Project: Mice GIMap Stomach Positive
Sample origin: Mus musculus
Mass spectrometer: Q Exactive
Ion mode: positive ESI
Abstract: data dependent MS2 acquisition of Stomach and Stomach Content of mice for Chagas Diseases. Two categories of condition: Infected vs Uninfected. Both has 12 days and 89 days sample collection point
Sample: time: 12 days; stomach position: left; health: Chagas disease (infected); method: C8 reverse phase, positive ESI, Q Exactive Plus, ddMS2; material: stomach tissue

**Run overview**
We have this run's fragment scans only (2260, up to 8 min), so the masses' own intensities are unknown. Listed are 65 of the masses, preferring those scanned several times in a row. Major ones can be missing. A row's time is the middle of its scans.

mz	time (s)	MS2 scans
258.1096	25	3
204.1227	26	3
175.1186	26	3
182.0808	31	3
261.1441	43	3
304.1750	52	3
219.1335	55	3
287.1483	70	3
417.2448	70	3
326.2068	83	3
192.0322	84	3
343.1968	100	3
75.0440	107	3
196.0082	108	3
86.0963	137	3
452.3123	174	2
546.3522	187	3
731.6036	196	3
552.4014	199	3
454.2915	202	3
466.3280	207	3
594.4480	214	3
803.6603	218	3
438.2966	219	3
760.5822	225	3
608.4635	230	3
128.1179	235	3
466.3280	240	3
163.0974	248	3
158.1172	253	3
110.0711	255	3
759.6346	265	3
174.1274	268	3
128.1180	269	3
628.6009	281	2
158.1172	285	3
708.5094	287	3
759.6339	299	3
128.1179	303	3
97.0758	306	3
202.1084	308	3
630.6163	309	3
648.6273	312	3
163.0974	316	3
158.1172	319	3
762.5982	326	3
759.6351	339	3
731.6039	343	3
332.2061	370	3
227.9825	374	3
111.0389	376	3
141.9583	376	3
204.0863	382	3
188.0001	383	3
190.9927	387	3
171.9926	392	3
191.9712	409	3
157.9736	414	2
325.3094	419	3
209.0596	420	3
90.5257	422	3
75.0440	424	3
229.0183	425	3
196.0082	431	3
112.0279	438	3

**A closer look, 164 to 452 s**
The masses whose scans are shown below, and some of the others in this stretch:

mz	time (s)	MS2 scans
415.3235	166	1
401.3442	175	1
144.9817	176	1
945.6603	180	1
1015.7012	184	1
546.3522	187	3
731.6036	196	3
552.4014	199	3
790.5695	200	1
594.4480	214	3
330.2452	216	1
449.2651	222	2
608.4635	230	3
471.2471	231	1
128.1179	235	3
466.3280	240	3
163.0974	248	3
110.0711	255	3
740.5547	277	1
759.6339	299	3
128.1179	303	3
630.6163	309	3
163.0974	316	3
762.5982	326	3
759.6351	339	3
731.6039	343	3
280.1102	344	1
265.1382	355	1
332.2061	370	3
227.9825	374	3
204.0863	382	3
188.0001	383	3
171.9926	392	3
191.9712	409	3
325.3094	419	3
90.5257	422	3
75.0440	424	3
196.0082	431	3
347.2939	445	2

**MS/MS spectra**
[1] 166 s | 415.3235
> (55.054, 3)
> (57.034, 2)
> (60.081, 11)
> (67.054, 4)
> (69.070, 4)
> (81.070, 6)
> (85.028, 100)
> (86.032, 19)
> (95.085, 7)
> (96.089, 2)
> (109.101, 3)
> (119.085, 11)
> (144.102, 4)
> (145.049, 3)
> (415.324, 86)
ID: Likely the lipid CAR 16:1;O (C23H43NO5, [M+H]+). The selected precursor is its M+1 isotope peak.

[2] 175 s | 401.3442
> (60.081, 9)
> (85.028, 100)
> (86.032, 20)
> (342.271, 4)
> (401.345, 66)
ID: Tentative composition C23H46NO4+. The selected precursor is its M+1 isotope peak.

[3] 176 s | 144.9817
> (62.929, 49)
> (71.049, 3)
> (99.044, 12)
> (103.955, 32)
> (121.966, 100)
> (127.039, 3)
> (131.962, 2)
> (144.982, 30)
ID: Reads as inorganic or metal-containing ion.

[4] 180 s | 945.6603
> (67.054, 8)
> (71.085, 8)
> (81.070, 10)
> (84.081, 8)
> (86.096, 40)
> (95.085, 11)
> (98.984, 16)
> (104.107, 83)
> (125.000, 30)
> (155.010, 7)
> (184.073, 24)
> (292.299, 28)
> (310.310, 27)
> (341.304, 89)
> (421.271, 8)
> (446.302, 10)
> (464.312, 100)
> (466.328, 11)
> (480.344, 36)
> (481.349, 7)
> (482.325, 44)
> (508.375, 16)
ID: By mass alone: 104.107 C5H14NO+, 95.085 C7H11+, 86.096 C5H12N+, 84.081 C5H10N+, 81.070 C6H9+, 71.085 C5H11+, 67.054 C5H7+.

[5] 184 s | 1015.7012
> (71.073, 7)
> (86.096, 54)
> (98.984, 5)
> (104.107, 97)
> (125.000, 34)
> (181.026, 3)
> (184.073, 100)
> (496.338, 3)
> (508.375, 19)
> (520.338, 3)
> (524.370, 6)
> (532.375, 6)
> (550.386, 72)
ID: By mass alone: 104.107 C5H14NO+, 86.096 C5H12N+.

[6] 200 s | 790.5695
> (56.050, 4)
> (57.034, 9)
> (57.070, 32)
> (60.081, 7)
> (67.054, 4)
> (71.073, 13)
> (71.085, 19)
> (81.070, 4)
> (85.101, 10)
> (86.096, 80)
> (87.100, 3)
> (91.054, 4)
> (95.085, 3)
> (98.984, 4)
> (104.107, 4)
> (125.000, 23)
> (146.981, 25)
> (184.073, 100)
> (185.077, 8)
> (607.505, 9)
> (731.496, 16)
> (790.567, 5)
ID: Tentative composition C44H82NNaO7P+. Class: Glycerophospholipids.
Assigned peaks:
57.034 = C3H5O+
57.070 = C4H9+
60.081 = C3H10N+
67.054 = C5H7+
71.085 = C5H11+
85.101 = C6H13+
86.096 = C5H12N+
146.981 = C2H5NaO4P+
731.496 = C41H73NaO7P+
790.567 = C44H82NNaO7P+ (precursor)

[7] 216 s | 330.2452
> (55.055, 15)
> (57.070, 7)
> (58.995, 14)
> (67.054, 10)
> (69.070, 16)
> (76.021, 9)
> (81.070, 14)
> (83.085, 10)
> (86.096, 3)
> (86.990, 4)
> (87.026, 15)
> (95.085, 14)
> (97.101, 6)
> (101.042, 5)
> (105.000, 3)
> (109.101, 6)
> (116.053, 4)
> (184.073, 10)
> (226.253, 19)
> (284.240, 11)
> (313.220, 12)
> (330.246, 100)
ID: Mass differences fit NH3 to 313.220, CH2O2 to 284.240. Formula candidates: C18H36NO2S+ 0.60. Top candidate: [M+H]+ of C18H35NO2S. Assuming C18H36NO2S+: assigned ions: 313.220 C18H33O2S+, 284.240 C17H34NS+, 226.253 C15H32N+, 116.053 C5H10NS+, 109.101 C8H13+, 105.000 C3H5O2S+, 101.042 C5H9S+, 97.101 C7H13+, 95.085 C7H11+, 87.026 C4H7S+, 86.990 C3H3OS+, 86.096 C5H12N+, 83.085 C6H11+, 81.070 C6H9+, 76.021 C2H6NS+, 69.070 C5H9+, 67.054 C5H7+, 58.995 C2H3S+, 57.070 C4H9+, 55.055 C4H7+.

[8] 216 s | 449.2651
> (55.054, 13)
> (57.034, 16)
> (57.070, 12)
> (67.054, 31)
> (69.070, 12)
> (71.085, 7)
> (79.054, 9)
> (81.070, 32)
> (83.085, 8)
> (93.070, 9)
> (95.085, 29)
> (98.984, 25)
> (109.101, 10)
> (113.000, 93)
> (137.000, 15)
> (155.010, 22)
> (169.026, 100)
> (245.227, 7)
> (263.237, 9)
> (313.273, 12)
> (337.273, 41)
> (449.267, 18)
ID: Tentatively CCCCCC=CCC=CCCCCCCCC(=O)OCC(O)COP(=O)(O)OC or a related isomer (C22H41O7P, [M+H]+).
Assigned peaks:
55.054 = C4H7+
57.034 = C3H5O+
57.070 = C4H9+
67.054 = C5H7+
69.070 = C5H9+
71.085 = C5H11+
79.054 = C6H7+
81.070 = C6H9+
83.085 = C6H11+
93.070 = C7H9+
95.085 = C7H11+
98.984 = H4O4P+
109.101 = C8H13+
113.000 = CH6O4P+
137.000 = C3H6O4P+
155.010 = C3H8O5P+
169.026 = C4H10O5P+
245.227 = C18H29+
263.237 = C18H31O+
313.273 = C19H37O3+
337.273 = C21H37O3+
449.267 = C22H42O7P+ (precursor)
Structure candidates for C22H41O7P [M+H]+, most likely first:
CCCCCC=CCC=CCCCCCCCC(=O)OCC(O)COP(=O)(O)OC, p=0.50
CCCCCC=CCC=CCCCCCCCC(=O)OC(CO)COP(=O)(O)OC (in silico), p=0.04
not listed, p=0.46

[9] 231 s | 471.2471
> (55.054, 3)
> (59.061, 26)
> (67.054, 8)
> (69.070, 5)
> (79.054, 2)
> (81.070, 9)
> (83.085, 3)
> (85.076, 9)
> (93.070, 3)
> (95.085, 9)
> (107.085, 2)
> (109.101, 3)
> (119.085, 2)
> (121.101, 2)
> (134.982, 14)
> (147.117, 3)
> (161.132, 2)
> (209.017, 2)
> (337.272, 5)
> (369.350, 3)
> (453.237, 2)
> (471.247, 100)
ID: Composition C22H41NaO7P+; not identified further.
Assigned peaks:
55.054 = C4H7+
67.054 = C5H7+
69.070 = C5H9+
79.054 = C6H7+
81.070 = C6H9+
83.085 = C6H11+
93.070 = C7H9+
95.085 = C7H11+
107.085 = C8H11+
109.101 = C8H13+
119.085 = C9H11+
121.101 = C9H13+
134.982 = CH5NaO4P+
147.117 = C11H15+
161.132 = C12H17+
209.017 = C4H11NaO6P+
337.272 = C21H37O3+
453.237 = C22H39NaO6P+
471.247 = C22H41NaO7P+ (precursor)

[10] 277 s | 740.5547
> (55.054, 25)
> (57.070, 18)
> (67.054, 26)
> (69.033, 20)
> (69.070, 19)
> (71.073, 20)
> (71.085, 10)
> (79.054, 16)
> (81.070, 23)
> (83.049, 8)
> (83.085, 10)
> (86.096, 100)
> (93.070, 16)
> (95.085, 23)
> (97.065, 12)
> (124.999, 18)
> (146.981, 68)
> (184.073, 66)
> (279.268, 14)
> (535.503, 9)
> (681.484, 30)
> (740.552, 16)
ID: Tentative composition C40H80NNaO7P+. Class: Glycerophospholipids.
Assigned peaks:
55.054 = C4H7+
57.070 = C4H9+
67.054 = C5H7+
69.033 = C4H5O+
69.070 = C5H9+
71.085 = C5H11+
79.054 = C6H7+
81.070 = C6H9+
83.049 = C5H7O+
83.085 = C6H11+
86.096 = C5H12N+
93.070 = C7H9+
95.085 = C7H11+
97.065 = C6H9O+
146.981 = C2H5NaO4P+
279.268 = C19H35O+
681.484 = C37H71NaO7P+
740.552 = C40H80NNaO7P+ (precursor)

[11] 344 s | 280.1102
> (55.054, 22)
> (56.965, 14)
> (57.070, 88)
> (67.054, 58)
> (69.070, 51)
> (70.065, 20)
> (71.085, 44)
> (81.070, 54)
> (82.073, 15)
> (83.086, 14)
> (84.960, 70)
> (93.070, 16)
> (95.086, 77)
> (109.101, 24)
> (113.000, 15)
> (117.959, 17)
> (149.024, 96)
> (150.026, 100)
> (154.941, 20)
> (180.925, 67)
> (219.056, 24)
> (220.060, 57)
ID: By mass alone: 109.101 C8H13+, 95.086 C7H11+, 93.070 C7H9+, 83.086 C6H11+, 81.070 C6H9+, 71.085 C5H11+, 70.065 C4H8N+, 69.070 C5H9+, 67.054 C5H7+, 57.070 C4H9+, 55.054 C4H7+.

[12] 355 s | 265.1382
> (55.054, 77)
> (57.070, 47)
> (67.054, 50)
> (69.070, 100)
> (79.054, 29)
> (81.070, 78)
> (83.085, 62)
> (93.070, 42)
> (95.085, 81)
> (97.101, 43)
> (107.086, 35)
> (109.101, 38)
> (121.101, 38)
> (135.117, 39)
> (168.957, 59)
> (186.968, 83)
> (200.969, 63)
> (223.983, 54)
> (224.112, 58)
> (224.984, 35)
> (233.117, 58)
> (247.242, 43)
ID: By mass alone: 135.117 C10H15+, 121.101 C9H13+, 109.101 C8H13+, 107.086 C8H11+, 97.101 C7H13+, 95.085 C7H11+, 93.070 C7H9+, 83.085 C6H11+, 81.070 C6H9+, 79.054 C6H7+, 69.070 C5H9+, 67.054 C5H7+, 57.070 C4H9+, 55.054 C4H7+.

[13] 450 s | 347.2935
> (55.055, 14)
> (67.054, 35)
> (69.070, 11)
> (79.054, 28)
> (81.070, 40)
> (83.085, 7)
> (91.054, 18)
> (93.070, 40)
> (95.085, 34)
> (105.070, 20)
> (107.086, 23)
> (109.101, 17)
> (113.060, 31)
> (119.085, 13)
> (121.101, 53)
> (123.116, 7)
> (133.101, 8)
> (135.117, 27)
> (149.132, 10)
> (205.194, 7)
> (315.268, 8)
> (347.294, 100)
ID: A weak lead: FA 22:4 methyl ester, C23H38O2, [M+H]+.
Assigned peaks:
55.055 = C4H7+
67.054 = C5H7+
69.070 = C5H9+
79.054 = C6H7+
81.070 = C6H9+
83.085 = C6H11+
91.054 = C7H7+
93.070 = C7H9+
95.085 = C7H11+
105.070 = C8H9+
107.086 = C8H11+
109.101 = C8H13+
113.060 = C6H9O2+
119.085 = C9H11+
121.101 = C9H13+
123.116 = C9H15+
133.101 = C10H13+
135.117 = C10H15+
149.132 = C11H17+
205.194 = C15H25+
315.268 = C22H35O+
347.294 = C23H39O2+ (precursor)

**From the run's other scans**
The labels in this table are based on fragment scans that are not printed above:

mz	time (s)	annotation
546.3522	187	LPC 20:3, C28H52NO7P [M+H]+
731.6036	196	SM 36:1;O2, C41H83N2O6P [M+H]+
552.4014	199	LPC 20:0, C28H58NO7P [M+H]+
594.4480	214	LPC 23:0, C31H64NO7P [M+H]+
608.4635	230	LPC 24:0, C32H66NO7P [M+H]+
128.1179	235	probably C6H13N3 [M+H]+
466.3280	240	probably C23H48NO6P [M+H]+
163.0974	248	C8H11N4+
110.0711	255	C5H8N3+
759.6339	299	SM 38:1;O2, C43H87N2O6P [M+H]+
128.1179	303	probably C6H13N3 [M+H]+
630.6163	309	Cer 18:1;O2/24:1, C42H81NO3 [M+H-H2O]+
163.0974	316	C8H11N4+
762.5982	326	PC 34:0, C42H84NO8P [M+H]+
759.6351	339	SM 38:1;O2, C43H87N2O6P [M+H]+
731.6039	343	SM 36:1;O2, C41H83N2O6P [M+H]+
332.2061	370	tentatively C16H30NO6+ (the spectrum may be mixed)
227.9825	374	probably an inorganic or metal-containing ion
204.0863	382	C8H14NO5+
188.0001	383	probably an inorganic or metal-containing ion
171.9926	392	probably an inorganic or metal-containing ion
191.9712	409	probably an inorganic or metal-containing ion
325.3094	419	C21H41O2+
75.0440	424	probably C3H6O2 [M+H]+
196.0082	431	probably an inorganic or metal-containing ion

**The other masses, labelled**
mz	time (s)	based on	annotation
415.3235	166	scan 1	perhaps an isotope peak of C23H44NO5+
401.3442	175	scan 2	perhaps an isotope peak of C23H46NO4+
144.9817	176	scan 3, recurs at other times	probably an inorganic or metal-containing ion (perhaps background, or a peak's tail)
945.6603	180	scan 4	unassigned
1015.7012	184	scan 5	unassigned
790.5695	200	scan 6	tentatively C44H82NNaO7P+
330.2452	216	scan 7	unassigned
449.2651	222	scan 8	tentatively CCCCCC=CCC=CCCCCCCCC(=O)OCC(O)COP(=O)(O)OC or an isomer, C22H41O7P [M+H]+
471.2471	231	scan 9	C22H41NaO7P+
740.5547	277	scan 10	tentatively C40H80NNaO7P+
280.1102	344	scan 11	unassigned
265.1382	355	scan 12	unassigned
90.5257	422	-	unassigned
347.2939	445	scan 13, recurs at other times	tentatively FA 22:4 methyl ester, C23H38O2 [M+H]+ (perhaps background, or a peak's tail)